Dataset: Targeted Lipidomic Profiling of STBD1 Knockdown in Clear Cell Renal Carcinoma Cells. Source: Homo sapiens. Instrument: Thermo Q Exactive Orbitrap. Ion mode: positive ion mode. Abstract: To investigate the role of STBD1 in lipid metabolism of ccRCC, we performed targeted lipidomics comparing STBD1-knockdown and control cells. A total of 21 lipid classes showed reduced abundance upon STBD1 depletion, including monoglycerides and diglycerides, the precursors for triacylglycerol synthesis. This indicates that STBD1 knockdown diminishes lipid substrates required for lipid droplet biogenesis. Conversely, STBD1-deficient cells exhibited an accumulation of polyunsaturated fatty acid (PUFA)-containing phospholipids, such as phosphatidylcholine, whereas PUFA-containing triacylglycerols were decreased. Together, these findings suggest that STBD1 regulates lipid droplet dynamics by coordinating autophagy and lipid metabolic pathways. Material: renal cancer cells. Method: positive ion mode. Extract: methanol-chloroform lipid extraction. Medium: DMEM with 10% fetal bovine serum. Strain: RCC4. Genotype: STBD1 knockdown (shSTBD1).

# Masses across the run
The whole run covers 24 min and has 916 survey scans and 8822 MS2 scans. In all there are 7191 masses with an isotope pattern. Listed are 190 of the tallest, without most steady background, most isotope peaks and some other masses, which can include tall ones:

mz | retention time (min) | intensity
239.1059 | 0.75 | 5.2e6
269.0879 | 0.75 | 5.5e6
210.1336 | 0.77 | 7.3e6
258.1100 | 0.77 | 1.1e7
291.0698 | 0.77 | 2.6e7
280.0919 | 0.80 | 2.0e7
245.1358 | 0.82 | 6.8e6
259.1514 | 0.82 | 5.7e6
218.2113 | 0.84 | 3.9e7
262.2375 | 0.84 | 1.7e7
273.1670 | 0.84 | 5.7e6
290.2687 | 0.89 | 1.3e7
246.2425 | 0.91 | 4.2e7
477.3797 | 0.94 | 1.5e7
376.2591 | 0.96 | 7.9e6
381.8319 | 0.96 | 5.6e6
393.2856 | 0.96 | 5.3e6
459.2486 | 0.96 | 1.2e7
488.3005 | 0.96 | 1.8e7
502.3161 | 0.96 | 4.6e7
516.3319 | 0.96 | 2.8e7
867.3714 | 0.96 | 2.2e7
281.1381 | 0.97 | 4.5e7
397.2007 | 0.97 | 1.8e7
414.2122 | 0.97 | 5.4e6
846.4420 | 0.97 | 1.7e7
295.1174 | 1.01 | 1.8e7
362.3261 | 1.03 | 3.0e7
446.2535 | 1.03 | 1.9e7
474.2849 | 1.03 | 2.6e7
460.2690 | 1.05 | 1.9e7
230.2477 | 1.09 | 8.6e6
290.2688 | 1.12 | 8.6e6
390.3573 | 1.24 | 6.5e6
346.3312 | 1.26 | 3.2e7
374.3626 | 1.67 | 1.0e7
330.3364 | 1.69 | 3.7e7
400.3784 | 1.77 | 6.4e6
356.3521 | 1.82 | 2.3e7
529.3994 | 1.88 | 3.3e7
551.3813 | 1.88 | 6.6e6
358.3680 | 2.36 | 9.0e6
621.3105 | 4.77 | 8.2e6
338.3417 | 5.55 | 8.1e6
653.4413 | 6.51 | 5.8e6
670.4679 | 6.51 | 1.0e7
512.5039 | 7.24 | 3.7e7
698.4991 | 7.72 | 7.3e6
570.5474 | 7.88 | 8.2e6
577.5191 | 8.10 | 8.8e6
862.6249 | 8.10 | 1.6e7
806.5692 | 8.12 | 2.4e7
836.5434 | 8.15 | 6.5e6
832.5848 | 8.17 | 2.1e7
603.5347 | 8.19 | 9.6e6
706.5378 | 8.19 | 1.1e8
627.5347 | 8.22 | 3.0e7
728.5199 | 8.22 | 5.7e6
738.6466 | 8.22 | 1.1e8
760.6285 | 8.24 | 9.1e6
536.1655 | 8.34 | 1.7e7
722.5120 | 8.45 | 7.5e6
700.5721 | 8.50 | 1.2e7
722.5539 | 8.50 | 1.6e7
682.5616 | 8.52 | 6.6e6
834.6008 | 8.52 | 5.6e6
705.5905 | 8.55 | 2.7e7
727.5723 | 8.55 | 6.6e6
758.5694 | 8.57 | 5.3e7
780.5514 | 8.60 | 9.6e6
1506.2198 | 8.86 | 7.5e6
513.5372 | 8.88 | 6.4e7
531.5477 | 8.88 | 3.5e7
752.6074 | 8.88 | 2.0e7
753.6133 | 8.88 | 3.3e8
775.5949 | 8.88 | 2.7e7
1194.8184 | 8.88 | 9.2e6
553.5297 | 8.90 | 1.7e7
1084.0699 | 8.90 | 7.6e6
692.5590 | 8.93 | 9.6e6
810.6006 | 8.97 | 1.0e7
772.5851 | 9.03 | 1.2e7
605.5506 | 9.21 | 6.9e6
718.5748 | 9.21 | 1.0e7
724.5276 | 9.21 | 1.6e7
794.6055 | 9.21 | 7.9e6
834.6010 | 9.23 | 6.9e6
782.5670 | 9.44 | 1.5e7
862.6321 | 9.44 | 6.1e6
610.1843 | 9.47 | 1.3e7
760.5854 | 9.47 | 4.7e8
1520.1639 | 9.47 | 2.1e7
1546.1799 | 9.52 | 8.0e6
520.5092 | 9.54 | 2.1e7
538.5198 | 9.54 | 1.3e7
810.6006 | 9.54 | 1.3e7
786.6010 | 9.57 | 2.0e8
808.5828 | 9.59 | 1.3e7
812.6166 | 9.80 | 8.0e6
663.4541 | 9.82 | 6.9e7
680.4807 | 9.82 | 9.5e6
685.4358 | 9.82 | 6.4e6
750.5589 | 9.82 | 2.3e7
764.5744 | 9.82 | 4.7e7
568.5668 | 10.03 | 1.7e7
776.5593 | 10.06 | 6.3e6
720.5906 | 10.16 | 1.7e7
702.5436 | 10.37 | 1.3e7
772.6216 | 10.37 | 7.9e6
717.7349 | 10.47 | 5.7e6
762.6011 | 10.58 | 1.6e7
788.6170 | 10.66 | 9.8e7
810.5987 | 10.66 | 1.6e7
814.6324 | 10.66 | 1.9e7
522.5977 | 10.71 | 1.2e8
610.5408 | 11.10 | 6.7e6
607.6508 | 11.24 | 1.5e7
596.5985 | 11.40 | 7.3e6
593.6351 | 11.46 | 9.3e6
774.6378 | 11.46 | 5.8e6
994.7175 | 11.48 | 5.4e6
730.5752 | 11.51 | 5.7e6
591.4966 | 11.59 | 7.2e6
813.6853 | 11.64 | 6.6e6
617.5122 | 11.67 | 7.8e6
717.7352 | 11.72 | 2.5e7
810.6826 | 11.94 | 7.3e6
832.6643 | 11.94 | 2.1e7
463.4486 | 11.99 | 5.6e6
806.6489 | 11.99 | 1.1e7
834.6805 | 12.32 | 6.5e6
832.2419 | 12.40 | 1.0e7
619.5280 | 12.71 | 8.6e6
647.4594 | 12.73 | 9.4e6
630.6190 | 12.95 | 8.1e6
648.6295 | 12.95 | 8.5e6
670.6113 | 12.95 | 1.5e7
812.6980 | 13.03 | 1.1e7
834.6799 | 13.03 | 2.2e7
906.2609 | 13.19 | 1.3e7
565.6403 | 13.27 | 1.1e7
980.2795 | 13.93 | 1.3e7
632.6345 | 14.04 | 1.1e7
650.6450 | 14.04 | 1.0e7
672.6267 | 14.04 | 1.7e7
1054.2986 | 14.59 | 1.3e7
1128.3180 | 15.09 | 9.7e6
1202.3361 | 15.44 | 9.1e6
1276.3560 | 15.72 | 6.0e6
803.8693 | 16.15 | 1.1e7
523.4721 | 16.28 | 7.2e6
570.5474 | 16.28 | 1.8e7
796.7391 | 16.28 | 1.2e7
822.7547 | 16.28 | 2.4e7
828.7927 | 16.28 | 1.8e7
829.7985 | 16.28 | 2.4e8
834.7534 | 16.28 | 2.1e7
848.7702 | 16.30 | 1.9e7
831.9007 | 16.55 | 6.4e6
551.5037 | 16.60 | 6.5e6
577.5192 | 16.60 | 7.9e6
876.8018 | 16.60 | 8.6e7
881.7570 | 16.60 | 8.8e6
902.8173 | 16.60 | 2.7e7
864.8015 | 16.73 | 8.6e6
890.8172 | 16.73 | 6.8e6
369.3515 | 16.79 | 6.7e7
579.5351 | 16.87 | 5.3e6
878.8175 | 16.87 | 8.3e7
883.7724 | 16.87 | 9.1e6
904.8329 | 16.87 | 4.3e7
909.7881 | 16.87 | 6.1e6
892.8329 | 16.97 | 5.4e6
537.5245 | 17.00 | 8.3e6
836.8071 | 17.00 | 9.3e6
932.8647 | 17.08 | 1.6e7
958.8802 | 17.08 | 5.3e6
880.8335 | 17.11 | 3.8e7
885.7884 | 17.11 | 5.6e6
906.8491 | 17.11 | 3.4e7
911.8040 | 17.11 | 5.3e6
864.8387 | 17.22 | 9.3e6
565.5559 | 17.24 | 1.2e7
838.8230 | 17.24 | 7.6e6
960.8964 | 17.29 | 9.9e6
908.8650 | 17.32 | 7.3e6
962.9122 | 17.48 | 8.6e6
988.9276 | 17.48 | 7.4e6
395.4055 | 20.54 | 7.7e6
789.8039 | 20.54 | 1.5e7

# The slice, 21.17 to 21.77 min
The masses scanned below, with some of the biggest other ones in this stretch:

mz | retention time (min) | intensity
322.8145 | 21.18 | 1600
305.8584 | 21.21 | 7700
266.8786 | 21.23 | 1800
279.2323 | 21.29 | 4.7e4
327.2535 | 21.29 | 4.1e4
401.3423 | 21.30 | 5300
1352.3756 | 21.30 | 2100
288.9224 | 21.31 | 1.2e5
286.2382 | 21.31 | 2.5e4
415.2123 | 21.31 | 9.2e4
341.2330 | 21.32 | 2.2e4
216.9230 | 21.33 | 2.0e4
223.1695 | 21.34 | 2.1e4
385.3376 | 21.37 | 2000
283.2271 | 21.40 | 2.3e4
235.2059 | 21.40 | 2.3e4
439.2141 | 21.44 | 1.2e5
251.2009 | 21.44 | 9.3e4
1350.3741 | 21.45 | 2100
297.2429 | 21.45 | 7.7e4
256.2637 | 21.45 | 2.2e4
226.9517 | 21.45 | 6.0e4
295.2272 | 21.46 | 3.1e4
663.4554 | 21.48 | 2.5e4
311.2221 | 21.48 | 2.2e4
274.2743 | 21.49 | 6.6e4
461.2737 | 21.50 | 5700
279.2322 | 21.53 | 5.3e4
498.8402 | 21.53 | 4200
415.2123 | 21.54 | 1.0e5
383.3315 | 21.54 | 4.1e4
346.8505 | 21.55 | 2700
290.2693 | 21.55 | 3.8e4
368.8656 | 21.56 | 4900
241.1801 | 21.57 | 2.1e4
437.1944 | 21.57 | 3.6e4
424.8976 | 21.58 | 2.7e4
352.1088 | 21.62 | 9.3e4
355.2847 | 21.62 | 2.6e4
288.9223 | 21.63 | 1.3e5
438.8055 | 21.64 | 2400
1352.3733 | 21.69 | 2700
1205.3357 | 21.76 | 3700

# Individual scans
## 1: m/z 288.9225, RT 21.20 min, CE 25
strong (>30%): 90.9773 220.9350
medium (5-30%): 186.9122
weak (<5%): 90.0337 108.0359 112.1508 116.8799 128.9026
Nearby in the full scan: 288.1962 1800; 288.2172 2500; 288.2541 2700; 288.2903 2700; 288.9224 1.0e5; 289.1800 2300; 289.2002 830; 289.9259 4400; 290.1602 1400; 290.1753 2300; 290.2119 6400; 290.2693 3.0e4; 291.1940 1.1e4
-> Likely inorganic or metal-containing ion. (p = 0.80)

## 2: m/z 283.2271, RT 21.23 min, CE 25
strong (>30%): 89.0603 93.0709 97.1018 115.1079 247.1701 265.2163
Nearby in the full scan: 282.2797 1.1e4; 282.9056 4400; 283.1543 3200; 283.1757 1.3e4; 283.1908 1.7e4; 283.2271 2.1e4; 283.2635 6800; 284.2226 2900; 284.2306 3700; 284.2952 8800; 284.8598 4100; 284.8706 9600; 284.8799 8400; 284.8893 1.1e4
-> Best ion formula, uncertain: C17H31O3+. The spectrum may be mixed.

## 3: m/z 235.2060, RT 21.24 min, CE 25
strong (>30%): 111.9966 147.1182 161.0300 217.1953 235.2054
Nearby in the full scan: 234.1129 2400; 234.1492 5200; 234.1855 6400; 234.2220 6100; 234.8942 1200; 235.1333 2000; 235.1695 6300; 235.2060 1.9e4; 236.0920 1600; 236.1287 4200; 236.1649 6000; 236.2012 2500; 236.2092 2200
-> The ion is C16H27O+. (p = 0.93).
Assigned peaks: 147.1182 = C11H15+ (C5H12O lost); 217.1953 = C16H25+ (H2O lost); 235.2054 = precursor
Ranked candidates for C16H26O [M+H]+: 2-butyl-4-prop-2-enyl-1-oxaspiro[4.5]dec-3-ene, C=CCC1=CC(CCCC)OC12CCCCC2 (0.06); 2-cyclohexyladamantan-2-ol, OC1(C2CCCCC2)C2CC3CC(C2)CC1C3 (0.04); none of these (0.90)

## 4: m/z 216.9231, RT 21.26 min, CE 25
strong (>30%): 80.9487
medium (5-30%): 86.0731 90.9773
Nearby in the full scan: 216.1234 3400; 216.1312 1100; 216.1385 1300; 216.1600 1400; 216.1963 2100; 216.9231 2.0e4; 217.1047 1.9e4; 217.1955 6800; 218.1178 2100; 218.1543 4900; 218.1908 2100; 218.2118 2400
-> Reads as salt cluster ion (C2H2O4ClNa4+). A better scan would help confirm this. (p = 0.95) The spectrum may be mixed.

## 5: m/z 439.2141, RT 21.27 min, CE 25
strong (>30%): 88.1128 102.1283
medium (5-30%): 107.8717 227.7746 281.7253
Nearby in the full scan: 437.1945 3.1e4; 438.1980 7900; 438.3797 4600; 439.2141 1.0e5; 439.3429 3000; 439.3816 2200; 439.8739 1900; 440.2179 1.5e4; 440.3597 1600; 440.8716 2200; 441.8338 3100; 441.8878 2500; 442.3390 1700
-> Fragments with one fitting formula: 102.1283 C6H16N+, 88.1128 C5H14N+. No confident formula. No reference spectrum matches.

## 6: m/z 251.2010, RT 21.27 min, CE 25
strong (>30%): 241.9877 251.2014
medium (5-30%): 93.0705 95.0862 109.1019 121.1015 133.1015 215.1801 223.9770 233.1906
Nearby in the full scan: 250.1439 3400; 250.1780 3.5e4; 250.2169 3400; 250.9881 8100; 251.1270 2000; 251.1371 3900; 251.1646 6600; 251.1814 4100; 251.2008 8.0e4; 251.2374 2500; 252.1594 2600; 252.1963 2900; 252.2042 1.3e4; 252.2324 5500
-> The ion is C16H27O2+. (p = 0.91).
Assigned peaks: 93.0705 = C7H9+ (C9H18O2 lost); 95.0862 = C7H11+ (C9H16O2 lost); 109.1019 = C8H13+ (C8H14O2 lost); 121.1015 = C9H13+ (C7H14O2 lost); 133.1015 = C10H13+ (C6H14O2 lost); 215.1801 = C16H23+ (2 H2O lost); 233.1906 = C16H25O+ (H2O lost); 251.2014 = precursor

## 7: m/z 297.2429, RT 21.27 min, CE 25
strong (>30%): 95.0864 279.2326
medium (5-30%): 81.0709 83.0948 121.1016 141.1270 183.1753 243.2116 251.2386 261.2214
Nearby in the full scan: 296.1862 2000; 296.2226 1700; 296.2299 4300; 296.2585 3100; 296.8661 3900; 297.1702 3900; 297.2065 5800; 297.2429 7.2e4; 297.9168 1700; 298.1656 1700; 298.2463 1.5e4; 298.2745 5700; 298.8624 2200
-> The ion is C18H33O3+. (p = 1.00).
Assigned peaks: 81.0709 = C6H9+; 95.0864 = C7H11+; 121.1016 = C9H13+ (C9H20O3 lost); 183.1753 = C12H23O+ (C6H10O2 lost); 243.2116 = C18H27+ (3 H2O lost); 251.2386 = C17H31O+ (CH2O2 lost); 279.2326 = C18H31O2+ (H2O lost)

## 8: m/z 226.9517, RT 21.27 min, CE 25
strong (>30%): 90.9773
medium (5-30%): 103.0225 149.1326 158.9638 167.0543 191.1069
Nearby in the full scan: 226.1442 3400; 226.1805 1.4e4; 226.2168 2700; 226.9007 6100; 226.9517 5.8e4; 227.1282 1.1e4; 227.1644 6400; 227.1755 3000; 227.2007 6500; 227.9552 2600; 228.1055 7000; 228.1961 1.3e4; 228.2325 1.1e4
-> Likely salt cluster ion. (p = 0.97)

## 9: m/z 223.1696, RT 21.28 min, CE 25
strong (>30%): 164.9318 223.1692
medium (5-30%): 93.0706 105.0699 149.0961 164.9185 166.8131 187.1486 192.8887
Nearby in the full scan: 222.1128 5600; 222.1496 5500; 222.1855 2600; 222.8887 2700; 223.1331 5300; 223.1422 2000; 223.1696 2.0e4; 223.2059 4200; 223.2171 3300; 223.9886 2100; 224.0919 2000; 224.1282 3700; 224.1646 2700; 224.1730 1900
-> Best ion formula, uncertain: C14H23O2+. The spectrum may be mixed.

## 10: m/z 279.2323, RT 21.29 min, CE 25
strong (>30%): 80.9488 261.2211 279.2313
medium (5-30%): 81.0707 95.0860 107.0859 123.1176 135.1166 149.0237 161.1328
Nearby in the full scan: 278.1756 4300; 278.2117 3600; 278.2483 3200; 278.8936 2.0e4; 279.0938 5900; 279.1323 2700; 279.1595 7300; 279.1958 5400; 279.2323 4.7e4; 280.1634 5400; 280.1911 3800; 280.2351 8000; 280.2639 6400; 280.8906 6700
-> Fragments with one fitting formula: 161.1328 C12H17+, 123.1176 C9H15+, 107.0859 C8H11+, 95.0860 C7H11+, 81.0707 C6H9+. No confident formula. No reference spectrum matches. The spectrum may be mixed.

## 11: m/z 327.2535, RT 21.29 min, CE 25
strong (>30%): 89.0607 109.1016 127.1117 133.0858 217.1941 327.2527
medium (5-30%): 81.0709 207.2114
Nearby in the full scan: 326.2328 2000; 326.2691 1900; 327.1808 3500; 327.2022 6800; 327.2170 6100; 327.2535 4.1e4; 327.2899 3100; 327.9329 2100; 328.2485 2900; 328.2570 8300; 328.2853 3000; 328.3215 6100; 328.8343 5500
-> Best ion formula, uncertain: C19H35O4+. (p = 0.63).
Assigned peaks: 81.0709 = C6H9+; 109.1016 = C8H13+; 127.1117 = C8H15O+; 207.2114 = C15H27+ (C4H8O4 lost); 327.2527 = precursor

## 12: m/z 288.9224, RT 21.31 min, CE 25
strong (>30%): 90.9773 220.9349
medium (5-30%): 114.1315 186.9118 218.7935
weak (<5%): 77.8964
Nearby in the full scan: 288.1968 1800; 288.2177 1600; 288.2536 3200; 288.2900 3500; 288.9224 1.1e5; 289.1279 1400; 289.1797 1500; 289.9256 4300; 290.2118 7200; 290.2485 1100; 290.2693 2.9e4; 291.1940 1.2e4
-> Likely inorganic or metal-containing ion. (p = 0.80)

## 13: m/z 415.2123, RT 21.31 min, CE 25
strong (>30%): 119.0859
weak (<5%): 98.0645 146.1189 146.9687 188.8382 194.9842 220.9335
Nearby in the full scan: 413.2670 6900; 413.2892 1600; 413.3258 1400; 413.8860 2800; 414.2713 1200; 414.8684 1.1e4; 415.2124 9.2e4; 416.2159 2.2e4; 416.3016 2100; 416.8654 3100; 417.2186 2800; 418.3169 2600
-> Best ion formula, uncertain: C24H31O6+. A better scan would help confirm this. (p = 0.84).
Assigned peaks: 119.0859 = C9H11+
Ranked candidates: Schizandrin, COc1cc2c(c(OC)c1OC)-c1c(cc(OC)c(OC)c1OC)CC(C)(O)C(C)C2 as [M+H-H2O]+ (0.24); CCc1ccc(C2OC3COC(c4ccc(CC)cc4)OC3C(C(O)CO)O2)cc1 as [M+H]+ (0.03); Dimethyldibenzylidene sorbitol, Cc1ccc(C2OC3COC(c4ccc(C)c(C)c4)OC3C(C(O)CO)O2)cc1C as [M+H]+ (0.03); none of these (0.70)

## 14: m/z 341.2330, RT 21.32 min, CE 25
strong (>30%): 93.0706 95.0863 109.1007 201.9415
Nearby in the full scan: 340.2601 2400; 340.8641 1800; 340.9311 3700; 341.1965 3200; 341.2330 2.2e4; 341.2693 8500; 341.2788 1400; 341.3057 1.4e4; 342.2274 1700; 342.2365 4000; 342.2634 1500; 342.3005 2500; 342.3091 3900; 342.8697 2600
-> Best ion formula, uncertain: C19H33O5+. The call may need more than this one scan. (p = 0.63) The spectrum may be mixed.
Assigned peaks: 93.0706 = C7H9+; 95.0863 = C7H11+

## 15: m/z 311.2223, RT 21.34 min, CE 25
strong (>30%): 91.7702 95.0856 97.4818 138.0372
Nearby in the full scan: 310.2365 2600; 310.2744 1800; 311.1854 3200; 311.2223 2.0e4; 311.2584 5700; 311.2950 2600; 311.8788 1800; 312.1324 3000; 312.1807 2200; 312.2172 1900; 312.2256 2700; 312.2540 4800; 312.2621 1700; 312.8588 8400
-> Best ion formula, uncertain: C18H31O4+. A better scan would help confirm this. Much of the strong signal is not assigned to this ion.

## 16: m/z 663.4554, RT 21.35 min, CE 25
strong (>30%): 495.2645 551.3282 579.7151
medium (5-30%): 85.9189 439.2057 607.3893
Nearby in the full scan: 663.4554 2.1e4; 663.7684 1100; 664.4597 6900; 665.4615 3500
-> The ion is C42H64O4P+. A better scan would help confirm this.

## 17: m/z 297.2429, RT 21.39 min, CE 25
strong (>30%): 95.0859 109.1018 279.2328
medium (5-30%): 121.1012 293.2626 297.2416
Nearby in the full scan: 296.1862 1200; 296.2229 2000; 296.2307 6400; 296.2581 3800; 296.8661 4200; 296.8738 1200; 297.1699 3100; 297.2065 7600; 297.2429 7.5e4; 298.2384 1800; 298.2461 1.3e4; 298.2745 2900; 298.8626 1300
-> The ion is C18H33O3+. (p = 1.00). Likely class: Fatty Acyls.
Assigned peaks: 95.0859 = C7H11+; 109.1018 = C8H13+ (C10H20O3 lost); 121.1012 = C9H13+ (C9H20O3 lost); 279.2328 = C18H31O2+ (H2O lost); 297.2416 = precursor

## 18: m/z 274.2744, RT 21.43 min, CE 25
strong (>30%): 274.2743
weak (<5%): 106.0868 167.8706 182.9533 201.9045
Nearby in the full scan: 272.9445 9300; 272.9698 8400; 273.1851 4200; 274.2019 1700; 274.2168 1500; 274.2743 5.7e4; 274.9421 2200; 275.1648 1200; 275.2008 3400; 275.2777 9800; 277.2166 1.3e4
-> Best ion formula, uncertain: C16H36NO2+.

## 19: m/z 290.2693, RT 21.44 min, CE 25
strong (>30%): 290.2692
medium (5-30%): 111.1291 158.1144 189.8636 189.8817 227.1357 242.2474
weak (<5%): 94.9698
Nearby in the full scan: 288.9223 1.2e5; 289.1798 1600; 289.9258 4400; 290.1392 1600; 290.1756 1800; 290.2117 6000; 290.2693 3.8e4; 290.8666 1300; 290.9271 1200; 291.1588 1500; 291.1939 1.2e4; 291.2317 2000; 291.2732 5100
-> Best ion formula, uncertain: C16H36NO3+. A better scan would help confirm this.

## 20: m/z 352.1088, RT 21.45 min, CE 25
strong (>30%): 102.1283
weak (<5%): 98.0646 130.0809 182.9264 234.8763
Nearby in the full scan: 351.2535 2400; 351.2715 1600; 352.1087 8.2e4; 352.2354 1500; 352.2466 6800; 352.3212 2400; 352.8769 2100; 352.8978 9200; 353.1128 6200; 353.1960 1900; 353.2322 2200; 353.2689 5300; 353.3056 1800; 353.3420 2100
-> Fragments with one fitting formula: 102.1283 C6H16N+. Formula candidates: C9H22NO13+, score 0.42. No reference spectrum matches.

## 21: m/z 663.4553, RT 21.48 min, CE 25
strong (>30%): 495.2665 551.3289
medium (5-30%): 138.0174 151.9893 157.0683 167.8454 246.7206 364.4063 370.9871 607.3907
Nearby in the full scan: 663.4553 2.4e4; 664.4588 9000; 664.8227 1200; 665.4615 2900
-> The ion is C42H64O4P+.

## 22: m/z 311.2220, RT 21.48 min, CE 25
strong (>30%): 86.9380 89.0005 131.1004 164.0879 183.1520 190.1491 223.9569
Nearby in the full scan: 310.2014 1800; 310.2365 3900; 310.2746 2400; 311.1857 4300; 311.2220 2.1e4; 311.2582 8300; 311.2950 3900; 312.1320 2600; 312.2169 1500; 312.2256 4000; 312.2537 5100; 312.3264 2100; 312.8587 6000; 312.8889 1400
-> Best ion formula, uncertain: C18H31O4+. A better scan would help confirm this. Much of the strong signal is not assigned to this ion.

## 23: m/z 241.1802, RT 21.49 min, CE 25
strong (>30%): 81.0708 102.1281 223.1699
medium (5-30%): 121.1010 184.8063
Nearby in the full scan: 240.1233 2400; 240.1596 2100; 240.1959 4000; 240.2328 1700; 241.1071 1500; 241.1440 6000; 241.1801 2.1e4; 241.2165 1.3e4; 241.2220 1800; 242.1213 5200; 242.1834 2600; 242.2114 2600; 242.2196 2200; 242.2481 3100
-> Best ion formula, uncertain: C14H25O3+. (p = 0.89) The spectrum may be mixed.
Assigned peaks: 81.0708 = C6H9+ (C8H16O3 lost); 121.1010 = C9H13+ (C5H12O3 lost); 223.1699 = C14H23O2+ (H2O lost)
Ranked candidates for C14H24O3 [M+H]+: 2-cyclopentyl-3-(5,5-dimethyloxolan-2-yl)propanoic acid, CC1(C)CCC(CC(C(=O)O)C2CCCC2)O1 (0.27); 8-cyclohexyl-1,4-dioxaspiro[4.5]decan-8-ol, OC1(C2CCCCC2)CCC2(CC1)OCCO2 (0.04); none of these (0.69)

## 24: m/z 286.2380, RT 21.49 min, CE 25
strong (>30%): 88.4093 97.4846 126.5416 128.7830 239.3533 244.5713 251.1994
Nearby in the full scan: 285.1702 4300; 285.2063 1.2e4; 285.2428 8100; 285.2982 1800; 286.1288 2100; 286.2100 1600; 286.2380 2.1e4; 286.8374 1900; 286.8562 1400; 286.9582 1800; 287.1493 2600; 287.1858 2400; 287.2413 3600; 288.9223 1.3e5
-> The ion is C16H32NO3+. A better scan would help confirm this. Much of the strong signal is not assigned to this ion.

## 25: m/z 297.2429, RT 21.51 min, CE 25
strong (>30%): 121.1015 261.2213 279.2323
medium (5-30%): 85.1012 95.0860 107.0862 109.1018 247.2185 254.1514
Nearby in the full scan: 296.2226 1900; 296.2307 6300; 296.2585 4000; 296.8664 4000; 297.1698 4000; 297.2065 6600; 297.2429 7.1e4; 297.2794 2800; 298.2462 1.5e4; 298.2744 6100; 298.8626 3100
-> The ion is C18H33O3+. (p = 1.00).
Assigned peaks: 85.1012 = C6H13+; 95.0860 = C7H11+; 107.0862 = C8H11+ (C10H22O3 lost); 109.1018 = C8H13+ (C10H20O3 lost); 121.1015 = C9H13+ (C9H20O3 lost); 279.2323 = C18H31O2+ (H2O lost)

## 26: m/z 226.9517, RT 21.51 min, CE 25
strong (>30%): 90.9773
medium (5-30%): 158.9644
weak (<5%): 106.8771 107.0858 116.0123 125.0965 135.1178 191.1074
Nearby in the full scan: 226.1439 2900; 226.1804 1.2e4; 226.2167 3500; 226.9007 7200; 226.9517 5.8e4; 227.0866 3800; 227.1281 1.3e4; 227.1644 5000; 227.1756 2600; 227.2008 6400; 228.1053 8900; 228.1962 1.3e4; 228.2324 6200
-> Likely salt cluster ion. (p = 0.97)

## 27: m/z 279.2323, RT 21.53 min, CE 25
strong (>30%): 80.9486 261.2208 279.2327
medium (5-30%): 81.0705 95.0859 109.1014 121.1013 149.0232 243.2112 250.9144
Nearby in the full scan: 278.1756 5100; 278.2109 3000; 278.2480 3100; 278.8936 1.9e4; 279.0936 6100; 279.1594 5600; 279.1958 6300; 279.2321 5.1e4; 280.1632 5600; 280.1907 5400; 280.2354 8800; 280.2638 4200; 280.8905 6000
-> The ion is C18H31O2+. A better scan would help confirm this.

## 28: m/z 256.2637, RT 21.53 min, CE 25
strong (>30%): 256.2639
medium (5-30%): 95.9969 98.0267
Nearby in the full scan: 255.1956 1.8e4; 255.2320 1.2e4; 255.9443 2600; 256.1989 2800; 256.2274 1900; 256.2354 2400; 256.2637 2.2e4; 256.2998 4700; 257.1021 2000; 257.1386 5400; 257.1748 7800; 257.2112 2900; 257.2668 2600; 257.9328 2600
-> Best ion formula, uncertain: C16H34NO+. This ion alone may not settle the call.

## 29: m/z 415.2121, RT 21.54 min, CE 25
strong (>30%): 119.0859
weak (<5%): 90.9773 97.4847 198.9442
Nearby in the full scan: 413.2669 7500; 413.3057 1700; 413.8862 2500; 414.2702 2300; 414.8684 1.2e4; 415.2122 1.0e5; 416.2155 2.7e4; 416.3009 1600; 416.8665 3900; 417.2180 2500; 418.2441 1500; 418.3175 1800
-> Best ion formula, uncertain: C24H31O6+. (p = 0.59).
Assigned peaks: 119.0859 = C9H11+

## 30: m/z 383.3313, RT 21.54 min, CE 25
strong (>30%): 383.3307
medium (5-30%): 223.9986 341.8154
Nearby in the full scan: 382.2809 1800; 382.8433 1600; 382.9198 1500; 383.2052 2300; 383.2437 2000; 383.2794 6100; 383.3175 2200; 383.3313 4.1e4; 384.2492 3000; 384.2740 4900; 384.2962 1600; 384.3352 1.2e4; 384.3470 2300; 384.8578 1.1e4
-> Best ion formula, uncertain: C27H43O+. A better scan would help confirm this.

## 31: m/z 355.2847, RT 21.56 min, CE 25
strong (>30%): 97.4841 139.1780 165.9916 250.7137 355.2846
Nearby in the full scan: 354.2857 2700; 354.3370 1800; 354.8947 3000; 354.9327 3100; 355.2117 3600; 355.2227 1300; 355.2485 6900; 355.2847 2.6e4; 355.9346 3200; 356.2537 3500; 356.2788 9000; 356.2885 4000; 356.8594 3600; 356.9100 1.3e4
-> Best ion formula, uncertain: C21H39O4+. A better scan would help confirm this. Much of the strong signal is not assigned to this ion.

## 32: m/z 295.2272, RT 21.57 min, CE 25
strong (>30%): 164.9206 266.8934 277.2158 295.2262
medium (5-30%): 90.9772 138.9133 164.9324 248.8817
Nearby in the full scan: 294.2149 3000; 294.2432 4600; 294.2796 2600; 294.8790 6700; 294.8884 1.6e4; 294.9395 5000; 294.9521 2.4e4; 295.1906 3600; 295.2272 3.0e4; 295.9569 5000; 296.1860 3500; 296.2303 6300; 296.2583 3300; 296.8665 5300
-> Best ion formula, uncertain: C18H31O3+. The call may need more than this one scan. Much of the strong signal is not assigned to this ion. The spectrum may be mixed.

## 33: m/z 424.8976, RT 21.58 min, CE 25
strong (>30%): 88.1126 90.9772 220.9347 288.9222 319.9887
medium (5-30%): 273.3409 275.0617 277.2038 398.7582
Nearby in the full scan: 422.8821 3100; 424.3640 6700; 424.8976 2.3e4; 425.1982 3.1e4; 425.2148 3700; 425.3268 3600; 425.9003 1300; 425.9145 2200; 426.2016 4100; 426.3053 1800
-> Likely inorganic or metal-containing ion. (p = 0.80) The spectrum may be mixed.

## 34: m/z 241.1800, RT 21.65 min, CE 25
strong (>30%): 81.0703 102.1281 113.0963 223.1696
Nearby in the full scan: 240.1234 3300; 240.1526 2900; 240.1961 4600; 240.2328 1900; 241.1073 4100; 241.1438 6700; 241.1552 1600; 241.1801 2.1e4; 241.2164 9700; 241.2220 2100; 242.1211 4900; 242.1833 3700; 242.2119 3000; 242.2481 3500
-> The ion is C14H25O3+. (p = 0.93).
Assigned peaks: 81.0703 = C6H9+ (C8H16O3 lost); 113.0963 = C7H13O+ (C7H12O2 lost); 223.1696 = C14H23O2+ (H2O lost)
Ranked candidates: COC1CCC(OCC2CCC3OC3C2)CC1 as [M+H]+ (0.11); CCC(O)(CC)C1(C)CCC(C(=O)O)C(C)(C)O1 as [M+H-H2O]+ (0.07); 4,10-dimethyl-5,7,9-trioxadispiro[5.1.58.26]pentadecane, CC1CCCC2(CCC3(CCCC(C)O3)O2)O1 as [M+H]+ (0.05); none of these (0.77)

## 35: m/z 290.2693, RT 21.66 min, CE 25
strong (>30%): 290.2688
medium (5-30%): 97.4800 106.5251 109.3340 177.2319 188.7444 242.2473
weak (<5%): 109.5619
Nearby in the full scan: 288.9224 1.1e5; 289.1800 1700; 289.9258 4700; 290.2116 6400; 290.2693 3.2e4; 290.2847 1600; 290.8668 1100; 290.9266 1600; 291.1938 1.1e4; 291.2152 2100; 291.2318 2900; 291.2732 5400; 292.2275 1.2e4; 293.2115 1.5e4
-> Best ion formula, uncertain: C16H36NO3+. A better scan would help confirm this.

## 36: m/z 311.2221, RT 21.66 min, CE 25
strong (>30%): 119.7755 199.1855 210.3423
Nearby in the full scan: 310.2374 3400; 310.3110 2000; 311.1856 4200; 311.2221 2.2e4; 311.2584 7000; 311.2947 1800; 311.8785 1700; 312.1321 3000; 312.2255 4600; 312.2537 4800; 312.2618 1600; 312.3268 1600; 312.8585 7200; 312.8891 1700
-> Best ion formula, uncertain: C18H31O4+. A better scan would help confirm this. Much of the strong signal is not assigned to this ion.

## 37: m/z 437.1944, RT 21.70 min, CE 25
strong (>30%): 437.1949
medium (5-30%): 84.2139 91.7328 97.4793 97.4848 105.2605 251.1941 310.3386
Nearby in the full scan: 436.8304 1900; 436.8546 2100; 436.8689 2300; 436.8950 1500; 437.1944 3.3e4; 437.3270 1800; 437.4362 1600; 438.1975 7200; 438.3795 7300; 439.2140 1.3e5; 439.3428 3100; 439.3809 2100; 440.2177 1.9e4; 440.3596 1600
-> Best ion formula, uncertain: C24H30NaO6+. This ion alone may not settle the call.

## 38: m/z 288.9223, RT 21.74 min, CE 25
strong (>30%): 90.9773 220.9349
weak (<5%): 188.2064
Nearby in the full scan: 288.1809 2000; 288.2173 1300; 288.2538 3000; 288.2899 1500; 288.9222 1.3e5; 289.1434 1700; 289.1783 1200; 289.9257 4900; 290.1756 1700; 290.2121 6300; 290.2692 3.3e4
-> Likely inorganic or metal-containing ion. A better scan would help confirm this. (p = 0.78)

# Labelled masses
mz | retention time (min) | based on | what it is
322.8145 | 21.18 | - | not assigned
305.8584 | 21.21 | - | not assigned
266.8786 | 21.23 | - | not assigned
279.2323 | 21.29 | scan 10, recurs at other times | not assigned (perhaps background, or a peak's tail)
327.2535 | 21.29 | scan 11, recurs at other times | tentatively C19H35O4+ (perhaps background, or a peak's tail)
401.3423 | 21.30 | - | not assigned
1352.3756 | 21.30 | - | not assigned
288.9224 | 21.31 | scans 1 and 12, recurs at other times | probably an inorganic or metal-containing ion (perhaps background, or a peak's tail)
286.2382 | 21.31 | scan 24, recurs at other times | probably C16H32NO3+ (the spectrum may be mixed) (perhaps background, or a peak's tail)
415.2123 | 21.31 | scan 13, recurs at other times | tentatively C24H31O6+ (perhaps background, or a peak's tail)
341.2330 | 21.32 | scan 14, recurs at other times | tentatively C19H33O5+ (the spectrum may be mixed) (perhaps background, or a peak's tail)
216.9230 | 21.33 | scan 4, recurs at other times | probably a salt cluster ion (perhaps background, or a peak's tail)
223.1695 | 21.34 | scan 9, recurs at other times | tentatively C14H23O2+ (the spectrum may be mixed) (perhaps background, or a peak's tail)
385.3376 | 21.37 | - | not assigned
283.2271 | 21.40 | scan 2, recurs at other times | tentatively C17H31O3+ (the spectrum may be mixed) (perhaps background, or a peak's tail)
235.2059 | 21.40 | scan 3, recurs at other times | C16H27O+ (perhaps background, or a peak's tail)
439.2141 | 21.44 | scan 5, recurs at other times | not assigned (perhaps background, or a peak's tail)
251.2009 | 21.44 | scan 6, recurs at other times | C16H27O2+ (perhaps background, or a peak's tail)
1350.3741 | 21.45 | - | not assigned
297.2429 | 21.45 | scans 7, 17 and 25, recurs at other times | C18H33O3+ (perhaps background, or a peak's tail)
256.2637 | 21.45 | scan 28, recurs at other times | tentatively C16H34NO+ (perhaps background, or a peak's tail)
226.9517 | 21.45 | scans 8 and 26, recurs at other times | probably a salt cluster ion (perhaps background, or a peak's tail)
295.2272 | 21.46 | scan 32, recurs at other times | tentatively C18H31O3+ (the spectrum may be mixed) (perhaps background, or a peak's tail)
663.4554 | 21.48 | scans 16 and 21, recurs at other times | probably C42H64O4P+ (perhaps background, or a peak's tail)
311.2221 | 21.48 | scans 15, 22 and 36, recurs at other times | tentatively C18H31O4+ (the spectrum may be mixed) (perhaps background, or a peak's tail)
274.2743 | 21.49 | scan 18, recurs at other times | tentatively C16H36NO2+ (perhaps background, or a peak's tail)
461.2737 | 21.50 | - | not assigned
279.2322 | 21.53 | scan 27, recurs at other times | probably C18H31O2+ (perhaps background, or a peak's tail)
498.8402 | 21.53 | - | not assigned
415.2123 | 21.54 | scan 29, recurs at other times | tentatively C24H31O6+ (perhaps background, or a peak's tail)
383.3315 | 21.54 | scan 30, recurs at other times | tentatively C27H43O+ (perhaps background, or a peak's tail)
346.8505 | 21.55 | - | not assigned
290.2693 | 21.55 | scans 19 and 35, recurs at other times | tentatively C16H36NO3+ (perhaps background, or a peak's tail)
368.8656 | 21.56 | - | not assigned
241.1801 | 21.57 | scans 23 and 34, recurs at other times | tentatively C14H25O3+ (the spectrum may be mixed) (perhaps background, or a peak's tail)
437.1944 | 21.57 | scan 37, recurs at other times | tentatively C24H30NaO6+ (perhaps background, or a peak's tail)
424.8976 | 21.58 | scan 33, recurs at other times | probably an inorganic or metal-containing ion (perhaps background, or a peak's tail)
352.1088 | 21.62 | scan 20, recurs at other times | not assigned (perhaps background, or a peak's tail)
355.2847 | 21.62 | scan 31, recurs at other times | tentatively C21H39O4+ (the spectrum may be mixed) (perhaps background, or a peak's tail)
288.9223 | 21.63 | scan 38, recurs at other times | probably an inorganic or metal-containing ion (perhaps background, or a peak's tail)
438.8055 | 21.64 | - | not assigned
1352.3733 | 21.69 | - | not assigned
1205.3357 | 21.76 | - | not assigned